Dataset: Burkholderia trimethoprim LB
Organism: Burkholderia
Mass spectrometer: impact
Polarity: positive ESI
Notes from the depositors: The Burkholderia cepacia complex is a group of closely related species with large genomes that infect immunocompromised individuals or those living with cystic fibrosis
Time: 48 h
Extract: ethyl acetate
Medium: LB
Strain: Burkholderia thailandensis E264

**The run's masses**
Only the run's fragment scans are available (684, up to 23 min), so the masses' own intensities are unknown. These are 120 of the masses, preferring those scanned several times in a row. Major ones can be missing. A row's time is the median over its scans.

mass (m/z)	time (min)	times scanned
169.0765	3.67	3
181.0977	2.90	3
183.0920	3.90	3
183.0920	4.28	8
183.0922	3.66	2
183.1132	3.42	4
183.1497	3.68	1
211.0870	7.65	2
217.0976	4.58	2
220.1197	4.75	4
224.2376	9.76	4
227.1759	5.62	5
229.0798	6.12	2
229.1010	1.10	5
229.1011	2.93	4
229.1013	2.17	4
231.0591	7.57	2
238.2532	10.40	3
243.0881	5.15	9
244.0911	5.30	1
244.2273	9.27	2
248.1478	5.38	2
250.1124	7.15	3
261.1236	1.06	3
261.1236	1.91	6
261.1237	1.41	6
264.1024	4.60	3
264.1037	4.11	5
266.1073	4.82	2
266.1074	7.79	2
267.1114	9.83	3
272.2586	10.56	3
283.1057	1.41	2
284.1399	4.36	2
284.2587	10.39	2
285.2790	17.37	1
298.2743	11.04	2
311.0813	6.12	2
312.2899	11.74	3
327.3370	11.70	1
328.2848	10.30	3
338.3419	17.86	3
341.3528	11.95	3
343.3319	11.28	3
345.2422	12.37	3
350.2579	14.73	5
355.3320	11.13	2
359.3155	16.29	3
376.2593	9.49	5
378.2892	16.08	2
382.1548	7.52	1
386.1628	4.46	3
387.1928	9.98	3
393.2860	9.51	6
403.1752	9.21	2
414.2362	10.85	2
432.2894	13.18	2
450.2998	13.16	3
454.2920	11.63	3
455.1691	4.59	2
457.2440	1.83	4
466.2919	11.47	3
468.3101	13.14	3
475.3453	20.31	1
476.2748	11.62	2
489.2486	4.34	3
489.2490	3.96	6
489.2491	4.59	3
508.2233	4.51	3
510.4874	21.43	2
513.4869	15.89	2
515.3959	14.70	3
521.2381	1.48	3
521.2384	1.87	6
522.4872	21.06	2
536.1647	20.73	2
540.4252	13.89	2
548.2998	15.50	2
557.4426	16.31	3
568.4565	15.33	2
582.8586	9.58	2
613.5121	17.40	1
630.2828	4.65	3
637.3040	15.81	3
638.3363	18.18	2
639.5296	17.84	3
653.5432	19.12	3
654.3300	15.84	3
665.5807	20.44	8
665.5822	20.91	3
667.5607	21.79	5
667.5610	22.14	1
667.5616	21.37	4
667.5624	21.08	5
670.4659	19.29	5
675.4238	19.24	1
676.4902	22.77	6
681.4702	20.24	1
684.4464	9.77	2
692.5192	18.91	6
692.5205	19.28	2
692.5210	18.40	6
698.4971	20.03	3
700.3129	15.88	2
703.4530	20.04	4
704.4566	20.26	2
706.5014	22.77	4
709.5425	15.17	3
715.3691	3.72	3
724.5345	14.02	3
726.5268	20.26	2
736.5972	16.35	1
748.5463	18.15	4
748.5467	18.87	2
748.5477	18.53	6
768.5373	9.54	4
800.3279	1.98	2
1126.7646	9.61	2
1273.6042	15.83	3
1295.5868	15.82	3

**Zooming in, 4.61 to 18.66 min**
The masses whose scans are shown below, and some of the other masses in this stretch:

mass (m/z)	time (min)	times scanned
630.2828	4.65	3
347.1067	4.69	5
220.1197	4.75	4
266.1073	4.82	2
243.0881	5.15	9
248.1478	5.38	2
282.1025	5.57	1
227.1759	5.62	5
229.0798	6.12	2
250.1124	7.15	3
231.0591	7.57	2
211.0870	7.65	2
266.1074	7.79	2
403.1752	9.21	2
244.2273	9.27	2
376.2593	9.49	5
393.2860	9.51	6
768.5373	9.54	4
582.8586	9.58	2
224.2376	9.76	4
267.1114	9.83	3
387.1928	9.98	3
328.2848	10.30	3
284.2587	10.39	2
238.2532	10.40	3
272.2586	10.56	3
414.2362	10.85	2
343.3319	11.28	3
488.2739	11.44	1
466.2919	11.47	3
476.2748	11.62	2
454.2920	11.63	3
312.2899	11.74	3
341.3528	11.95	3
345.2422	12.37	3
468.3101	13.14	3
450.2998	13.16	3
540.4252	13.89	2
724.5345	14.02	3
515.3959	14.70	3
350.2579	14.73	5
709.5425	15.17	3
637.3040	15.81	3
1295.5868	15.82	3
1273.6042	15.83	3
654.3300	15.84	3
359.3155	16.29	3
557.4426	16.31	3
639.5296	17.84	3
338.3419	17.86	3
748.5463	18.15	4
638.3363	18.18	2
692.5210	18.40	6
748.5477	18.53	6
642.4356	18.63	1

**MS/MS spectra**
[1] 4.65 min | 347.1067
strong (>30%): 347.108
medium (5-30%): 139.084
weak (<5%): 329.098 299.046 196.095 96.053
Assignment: Neutral losses: H2O to 329.098. Formula candidates: C11H20N2NaO9+ 0.87. Top candidate: [M+Na]+ of C11H20N2O9. Under C11H20N2NaO9+: peaks explained: 196.095 C8H15NNaO3+, 139.084 C5H12N2NaO+.

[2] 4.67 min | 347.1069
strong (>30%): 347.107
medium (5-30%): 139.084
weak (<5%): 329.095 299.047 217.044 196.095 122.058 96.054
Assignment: Formula C11H20N2O9 ([M+Na]+), rings plus double bonds: 3. No structure assigned.
Assigned peaks:
  347.107 C11H20N2NaO9+ precursor
  217.044 C5H10N2NaO6+
  196.095 C8H15NNaO3+
  139.084 C5H12N2NaO+
  122.058 C5H9NNaO+

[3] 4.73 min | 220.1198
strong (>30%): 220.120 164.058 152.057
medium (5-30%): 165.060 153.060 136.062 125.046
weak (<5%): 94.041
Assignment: Likely formula C10H13N5O ([M+H]+, ion C10H14N5O+). Confidence 0.99.
Ranked candidates for C10H13N5O [M+H]+:
  8-oxo-isopentenyladenine, CC(C)=CCNc1ncnc2[nH]c(=O)[nH]c12 (42%)
  6-(3-methylbut-2-enylimino)-3,5-dihydropurin-2-one, CC(C)=CCN=C1NC(=O)NC2=NC=NC21 (18%)
  not listed (40%)
Assigned peaks:
  220.120 C10H14N5O+ precursor
  164.058 C6H6N5O+
  152.057 C5H6N5O+
  136.062 C5H6N5+
  125.046 C4H5N4O+
  94.041 C4H4N3+

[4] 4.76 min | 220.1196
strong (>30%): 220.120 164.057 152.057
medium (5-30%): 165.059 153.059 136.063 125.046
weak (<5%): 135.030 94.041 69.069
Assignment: Ion formula C10H14N5O+; adduct and structure open. Confidence 1.00.
Assigned peaks:
  220.120 C10H14N5O+ precursor
  164.057 C6H6N5O+
  152.057 C5H6N5O+
  136.063 C5H6N5+
  125.046 C4H5N4O+

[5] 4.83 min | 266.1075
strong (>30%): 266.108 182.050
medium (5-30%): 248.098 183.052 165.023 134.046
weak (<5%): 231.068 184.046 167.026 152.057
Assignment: [M+H]+ of C11H15N5OS, probably CSc1nc(NCC=C(C)CO)c2[nH]cnc2n1. Confidence 0.73. Likely class: Imidazopyrimidines.
Ranked candidates for C11H15N5OS [M+H]+:
  CSc1nc(NCC=C(C)CO)c2[nH]cnc2n1 (73%)
  not listed (27%)
Assigned peaks:
  266.108 C11H16N5OS+ precursor
  182.050 C6H8N5S+ from *Nc1nc(SC)nc2nc[nH]c12
  165.023 C6H5N4S+ from *c1nc(SC)nc2nc[nH]c12
  134.046 C5H4N5+

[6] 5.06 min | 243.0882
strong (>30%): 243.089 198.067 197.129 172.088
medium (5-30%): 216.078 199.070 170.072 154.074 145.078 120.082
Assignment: [M+H]+ of C12H10N4O2: lumichrome, Cc1cc2nc3[nH]c(=O)[nH]c(=O)c3nc2cc1C. Confidence 0.96. Likely class: Pteridines and derivatives.
Ranked candidates for C12H10N4O2 [M+H]+:
  lumichrome, Cc1cc2nc3[nH]c(=O)[nH]c(=O)c3nc2cc1C (96%)
  not listed (4%)
Assigned peaks:
  243.089 C12H11N4O2+ precursor
  216.078 C11H10N3O2+
  198.067 C11H8N3O+
  172.088 C10H10N3+
  170.072 C10H8N3+

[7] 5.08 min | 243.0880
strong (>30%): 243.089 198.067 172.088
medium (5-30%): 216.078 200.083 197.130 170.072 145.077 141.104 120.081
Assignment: [M+H]+ of C12H10N4O2: lumichrome, Cc1cc2nc3[nH]c(=O)[nH]c(=O)c3nc2cc1C. Confidence 0.96.
Ranked candidates for C12H10N4O2 [M+H]+:
  lumichrome, Cc1cc2nc3[nH]c(=O)[nH]c(=O)c3nc2cc1C (96%)
  not listed (4%)
Assigned peaks:
  243.089 C12H11N4O2+ precursor
  216.078 C11H10N3O2+
  200.083 C11H10N3O+
  198.067 C11H8N3O+
  172.088 C10H10N3+
  170.072 C10H8N3+
  145.077 C9H9N2+

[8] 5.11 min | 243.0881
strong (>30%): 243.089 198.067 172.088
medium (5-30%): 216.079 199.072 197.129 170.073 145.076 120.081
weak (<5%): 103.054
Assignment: [M+H]+ of C12H10N4O2: lumichrome, Cc1cc2nc3[nH]c(=O)[nH]c(=O)c3nc2cc1C. Confidence 0.96.
Ranked candidates for C12H10N4O2 [M+H]+:
  lumichrome, Cc1cc2nc3[nH]c(=O)[nH]c(=O)c3nc2cc1C (96%)
  not listed (4%)
Assigned peaks:
  243.089 C12H11N4O2+ precursor
  198.067 C11H8N3O+
  172.088 C10H10N3+
  170.073 C10H8N3+
  145.076 C9H9N2+
  103.054 C8H7+

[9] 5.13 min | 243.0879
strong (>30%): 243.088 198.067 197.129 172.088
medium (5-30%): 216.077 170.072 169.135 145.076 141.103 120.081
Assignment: [M+H]+ of C12H10N4O2: lumichrome, Cc1cc2nc3[nH]c(=O)[nH]c(=O)c3nc2cc1C. Confidence 0.96. Likely class: Pteridines and derivatives.
Ranked candidates for C12H10N4O2 [M+H]+:
  lumichrome, Cc1cc2nc3[nH]c(=O)[nH]c(=O)c3nc2cc1C (96%)
  not listed (4%)
Assigned peaks:
  243.088 C12H11N4O2+ precursor
  216.077 C11H10N3O2+
  198.067 C11H8N3O+
  172.088 C10H10N3+
  170.072 C10H8N3+
  145.076 C9H9N2+

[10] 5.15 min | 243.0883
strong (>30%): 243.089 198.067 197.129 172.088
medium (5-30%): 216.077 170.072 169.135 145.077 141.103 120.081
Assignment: [M+H]+ of C12H10N4O2: lumichrome, Cc1cc2nc3[nH]c(=O)[nH]c(=O)c3nc2cc1C. Confidence 0.95. Likely class: Pteridines and derivatives.
Ranked candidates for C12H10N4O2 [M+H]+:
  lumichrome, Cc1cc2nc3[nH]c(=O)[nH]c(=O)c3nc2cc1C (95%)
  not listed (5%)
Assigned peaks:
  243.089 C12H11N4O2+ precursor
  216.077 C11H10N3O2+
  198.067 C11H8N3O+
  172.088 C10H10N3+
  170.072 C10H8N3+
  145.077 C9H9N2+

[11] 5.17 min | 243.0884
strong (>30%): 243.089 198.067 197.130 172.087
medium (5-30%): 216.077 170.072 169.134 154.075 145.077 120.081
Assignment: [M+H]+ of C12H10N4O2: lumichrome, Cc1cc2nc3[nH]c(=O)[nH]c(=O)c3nc2cc1C. Confidence 0.96. Likely class: Pteridines and derivatives.
Ranked candidates for C12H10N4O2 [M+H]+:
  lumichrome, Cc1cc2nc3[nH]c(=O)[nH]c(=O)c3nc2cc1C (96%)
  not listed (4%)
Assigned peaks:
  243.089 C12H11N4O2+ precursor
  216.077 C11H10N3O2+
  198.067 C11H8N3O+
  172.087 C10H10N3+
  170.072 C10H8N3+
  145.077 C9H9N2+

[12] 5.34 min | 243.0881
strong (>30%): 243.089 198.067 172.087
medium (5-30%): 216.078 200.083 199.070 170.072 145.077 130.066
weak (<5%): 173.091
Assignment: lumichrome, C12H10N4O2, [M+H]+, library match (level 2). SMILES Cc1cc2nc3[nH]c(=O)[nH]c(=O)c3nc2cc1C A positional isomer or stereoisomer could give the same spectrum.
Assigned peaks:
  243.089 C12H11N4O2+ precursor
  216.078 C11H10N3O2+
  198.067 C11H8N3O+
  172.087 C10H10N3+
  170.072 C10H8N3+
  145.077 C9H9N2+
  130.066 C9H8N+

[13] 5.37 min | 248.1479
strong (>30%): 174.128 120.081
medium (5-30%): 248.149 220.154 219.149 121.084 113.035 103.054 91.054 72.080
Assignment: Best ion formula, uncertain: C14H19N2O2+. The selected precursor is its M+1 isotope peak. Confidence 0.67.

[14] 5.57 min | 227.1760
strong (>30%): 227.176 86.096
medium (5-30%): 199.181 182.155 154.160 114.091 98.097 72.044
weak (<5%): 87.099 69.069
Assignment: [M+H]+ of C12H22N2O2; a weak lead is Cyclo(L-leucyl-leucyl), CC(C)CC1NC(=O)C(CC(C)C)NC1=O or something close to it. Confidence 0.52. Likely class: Carboxylic acids and derivatives.
Assigned peaks:
  227.176 C12H23N2O2+ precursor
  199.181 C11H23N2O+
  182.155 C11H20NO+
  154.160 C10H20N+
  114.091 C6H12NO+
  98.097 C6H12N+
  86.096 C5H12N+
  72.044 C3H6NO+
  69.069 C5H9+

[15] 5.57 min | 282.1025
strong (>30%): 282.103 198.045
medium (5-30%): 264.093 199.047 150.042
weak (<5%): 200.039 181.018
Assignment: Likely formula C11H15N5O2S ([M+H]+, ion C11H16N5O2S+). Confidence 0.90. Likely class: Imidazopyrimidines.
Ranked candidates for C11H15N5O2S [M+H]+:
  CSc1nc(NCC=C(C)CO)c2[nH]c(=O)[nH]c2n1 (in silico) (10%)
  not listed (90%)
Assigned peaks:
  282.103 C11H16N5O2S+ precursor
  264.093 C11H14N5OS+
  198.045 C6H8N5OS+
  150.042 C5H4N5O+

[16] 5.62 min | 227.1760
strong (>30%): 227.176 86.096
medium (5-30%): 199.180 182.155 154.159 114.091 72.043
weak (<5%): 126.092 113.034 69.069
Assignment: [M+H]+ of C12H22N2O2; a weak lead is Cyclo(L-leucyl-leucyl), CC(C)CC1NC(=O)C(CC(C)C)NC1=O or something close to it. Confidence 0.51.
Assigned peaks:
  227.176 C12H23N2O2+ precursor
  199.180 C11H23N2O+
  182.155 C11H20NO+
  154.159 C10H20N+
  126.092 C7H12NO+
  114.091 C6H12NO+
  113.034 C4H5N2O2+
  86.096 C5H12N+

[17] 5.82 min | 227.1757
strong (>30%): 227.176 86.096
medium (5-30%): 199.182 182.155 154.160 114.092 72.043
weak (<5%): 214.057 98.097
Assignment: [M+H]+ of C12H22N2O2; a weak lead is Cyclo(L-leucyl-leucyl), CC(C)CC1NC(=O)C(CC(C)C)NC1=O or something close to it. Confidence 0.51.
Assigned peaks:
  227.176 C12H23N2O2+ precursor
  182.155 C11H20NO+
  154.160 C10H20N+
  114.092 C6H12NO+
  98.097 C6H12N+
  86.096 C5H12N+

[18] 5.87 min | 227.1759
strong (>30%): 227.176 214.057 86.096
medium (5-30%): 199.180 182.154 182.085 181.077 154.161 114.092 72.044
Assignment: Ion formula C12H23N2O2+; adduct and structure open. A better scan would help confirm this.

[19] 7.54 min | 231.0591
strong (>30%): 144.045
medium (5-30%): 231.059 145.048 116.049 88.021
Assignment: Tentatively 3-(4,5-dihydro-1,3-thiazole-2-carbonyl)-1H-indole, O=C(C1=NCCS1)c1c[nH]c2ccccc12 (C12H10N2OS, [M+H]+). Confidence 0.56. Likely class: Indoles and derivatives.
Ranked candidates for C12H10N2OS [M+H]+:
  3-(4,5-dihydro-1,3-thiazole-2-carbonyl)-1H-indole, O=C(C1=NCCS1)c1c[nH]c2ccccc12 (56%)
  not listed (44%)
Assigned peaks:
  231.059 C12H11N2OS+ precursor
  144.045 C9H6NO+
  116.049 C8H6N+
  88.021 C3H6NS+

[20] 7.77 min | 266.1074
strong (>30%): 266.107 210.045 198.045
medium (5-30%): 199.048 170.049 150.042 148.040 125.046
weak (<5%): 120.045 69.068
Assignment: Likely formula C11H15N5OS ([M+H]+, ion C11H16N5OS+). Confidence 0.96. Likely class: Imidazopyrimidines.
Ranked candidates for C11H15N5OS [M+H]+:
  CSc1nc(NCC=C(C)C)c2[nH]c(=O)[nH]c2n1 (in silico) (14%)
  not listed (86%)
Assigned peaks:
  266.107 C11H16N5OS+ precursor
  210.045 C7H8N5OS+
  198.045 C6H8N5OS+
  170.049 C5H8N5S+
  150.042 C5H4N5O+
  125.046 C4H5N4O+
  120.045 C7H6NO+

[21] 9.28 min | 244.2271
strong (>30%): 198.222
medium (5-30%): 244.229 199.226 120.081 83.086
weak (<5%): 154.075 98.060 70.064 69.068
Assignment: Likely formula C14H29NO2 ([M+H]+, ion C14H30NO2+). Confidence 0.86.
Ranked candidates for C14H29NO2 [M+H]+:
  2-Amino-tetradecanoic acid, CCCCCCCCCCCCC(N)C(=O)O (45%)
  CC(C)CCCCCCCCCC(N)C(=O)O (in silico) (6%)
  not listed (49%)
Assigned peaks:
  244.229 C14H30NO2+ precursor
  198.222 C13H28N+
  83.086 C6H11+

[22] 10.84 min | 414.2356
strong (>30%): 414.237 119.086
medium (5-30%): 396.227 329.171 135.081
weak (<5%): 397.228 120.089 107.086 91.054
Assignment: C24H30F2N3O+ fits the precursor's mass; [M+H]+ of C24H29F2N3O. Structure not assigned.
Assigned peaks:
  414.237 C24H30F2N3O+ precursor
  396.227 C24H28F2N3+
  329.171 C21H23F2O+
  135.081 C9H11O+
  107.086 C8H11+

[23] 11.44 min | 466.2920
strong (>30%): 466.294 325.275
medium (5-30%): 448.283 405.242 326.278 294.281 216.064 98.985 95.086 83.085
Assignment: lysophosphatidylethanolamine; LPE 17:1; C22H44NO7P; [M+H]+.
Assigned peaks:
  466.294 C22H45NO7P+ precursor
  448.283 C22H43NO6P+
  405.242 C20H38O6P+
  325.275 C20H37O3+
  294.281 C19H36NO+
  216.064 C5H15NO6P+
  98.985 H4O4P+
  95.086 C7H11+
  83.085 C6H11+

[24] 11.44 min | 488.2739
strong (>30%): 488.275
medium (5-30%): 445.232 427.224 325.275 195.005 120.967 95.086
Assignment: Elutes with scan 23, and together they fit one molecule, C22H44NO7P, as [M+H]+ there and [M+Na]+ here. So this ion is probably C22H44NNaO7P+.
Assigned peaks:
  488.275 C22H44NNaO7P+ precursor
  445.232 C20H39NaO7P+
  427.224 C20H37NaO6P+
  325.275 C20H37O3+
  95.086 C7H11+

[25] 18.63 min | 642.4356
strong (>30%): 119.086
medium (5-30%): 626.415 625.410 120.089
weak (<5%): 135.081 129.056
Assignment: Ion C36H61NNaO7+; neutral C36H61NO7, RDBE 7; structure open.
Assigned peaks:
  625.410 C36H58NaO7+
  119.086 C9H11+

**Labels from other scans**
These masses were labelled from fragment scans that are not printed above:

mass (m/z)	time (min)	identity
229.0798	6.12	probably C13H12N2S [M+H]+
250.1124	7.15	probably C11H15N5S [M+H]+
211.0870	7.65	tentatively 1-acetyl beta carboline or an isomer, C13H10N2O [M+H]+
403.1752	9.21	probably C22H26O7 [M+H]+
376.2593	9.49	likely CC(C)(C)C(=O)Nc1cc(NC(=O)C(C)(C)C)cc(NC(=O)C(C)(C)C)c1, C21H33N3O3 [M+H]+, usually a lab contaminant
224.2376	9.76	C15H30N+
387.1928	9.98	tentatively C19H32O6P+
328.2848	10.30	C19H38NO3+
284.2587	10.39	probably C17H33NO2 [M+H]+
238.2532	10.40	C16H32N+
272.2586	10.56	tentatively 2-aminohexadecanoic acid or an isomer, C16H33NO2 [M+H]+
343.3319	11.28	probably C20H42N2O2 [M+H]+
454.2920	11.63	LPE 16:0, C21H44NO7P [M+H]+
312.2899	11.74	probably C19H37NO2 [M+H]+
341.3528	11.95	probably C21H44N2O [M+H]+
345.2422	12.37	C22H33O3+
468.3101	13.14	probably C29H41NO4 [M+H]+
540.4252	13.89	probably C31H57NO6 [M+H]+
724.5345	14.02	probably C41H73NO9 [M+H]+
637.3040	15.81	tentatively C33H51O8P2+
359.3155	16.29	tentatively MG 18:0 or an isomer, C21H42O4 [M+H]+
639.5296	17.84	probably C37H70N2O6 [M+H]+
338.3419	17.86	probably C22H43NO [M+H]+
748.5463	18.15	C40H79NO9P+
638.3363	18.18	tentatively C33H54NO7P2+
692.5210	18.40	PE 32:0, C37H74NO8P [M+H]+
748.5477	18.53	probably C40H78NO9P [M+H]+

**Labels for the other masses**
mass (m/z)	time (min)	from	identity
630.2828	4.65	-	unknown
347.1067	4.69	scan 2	probably C11H20N2O9 [M+Na]+
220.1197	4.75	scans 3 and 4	probably C10H13N5O [M+H]+
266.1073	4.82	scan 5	likely CSc1nc(NCC=C(C)CO)c2[nH]cnc2n1, C11H15N5OS [M+H]+
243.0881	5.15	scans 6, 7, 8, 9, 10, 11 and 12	lumichrome, C12H10N4O2 [M+H]+
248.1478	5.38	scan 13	perhaps an isotope peak of C14H19N2O2+
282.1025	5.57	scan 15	probably C11H15N5O2S [M+H]+
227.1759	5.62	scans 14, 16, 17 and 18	tentatively Cyclo(L-leucyl-leucyl) or an isomer, C12H22N2O2 [M+H]+
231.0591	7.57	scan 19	tentatively 3-(4,5-dihydro-1,3-thiazole-2-carbonyl)-1H-indole, C12H10N2OS [M+H]+
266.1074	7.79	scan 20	probably C11H15N5OS [M+H]+
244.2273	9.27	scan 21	probably C14H29NO2 [M+H]+
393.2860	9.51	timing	probably [M+NH4]+ of the molecule that gives 376.2593 (C21H33N3O3), usually a lab contaminant
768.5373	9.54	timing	probably [2M+NH4]+ of the molecule that gives 376.2593 (C21H33N3O3), usually a lab contaminant
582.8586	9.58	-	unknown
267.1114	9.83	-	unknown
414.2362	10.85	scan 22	probably C24H29F2N3O [M+H]+
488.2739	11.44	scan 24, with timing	probably [M+Na]+ of the molecule that gives 466.2919 (LPE 17:1)
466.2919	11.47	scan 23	LPE 17:1, C22H44NO7P [M+H]+
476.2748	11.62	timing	probably [M+Na]+ of the molecule that gives 454.2920 (LPE 16:0)
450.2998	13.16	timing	probably [M+H-H2O]+ of the molecule that gives 468.3101 (C29H41NO4)
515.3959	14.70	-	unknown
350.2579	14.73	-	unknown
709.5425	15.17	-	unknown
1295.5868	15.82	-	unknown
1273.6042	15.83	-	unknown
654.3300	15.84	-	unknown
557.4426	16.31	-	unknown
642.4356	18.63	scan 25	C36H61NNaO7+

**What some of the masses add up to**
- At 9.49 min, 3 masses probably come from one molecule, likely CC(C)(C)C(=O)Nc1cc(NC(=O)C(C)(C)C)cc(NC(=O)C(C)(C)C)c1 (C21H33N3O3), usually a lab contaminant: 376.2593 [M+H]+, 393.2860 [M+NH4]+ and 768.5373 [2M+NH4]+.
- At 11.47 min, 2 masses probably come from one molecule, LPE 17:1 (C22H44NO7P): 466.2919 [M+H]+ and 488.2739 [M+Na]+.
- At 11.63 min, 2 masses probably come from one molecule, LPE 16:0 (C21H44NO7P): 454.2920 [M+H]+ and 476.2748 [M+Na]+.
- At 13.14 min, 2 masses probably come from one molecule, C29H41NO4: 468.3101 [M+H]+ and 450.2998 [M+H-H2O]+.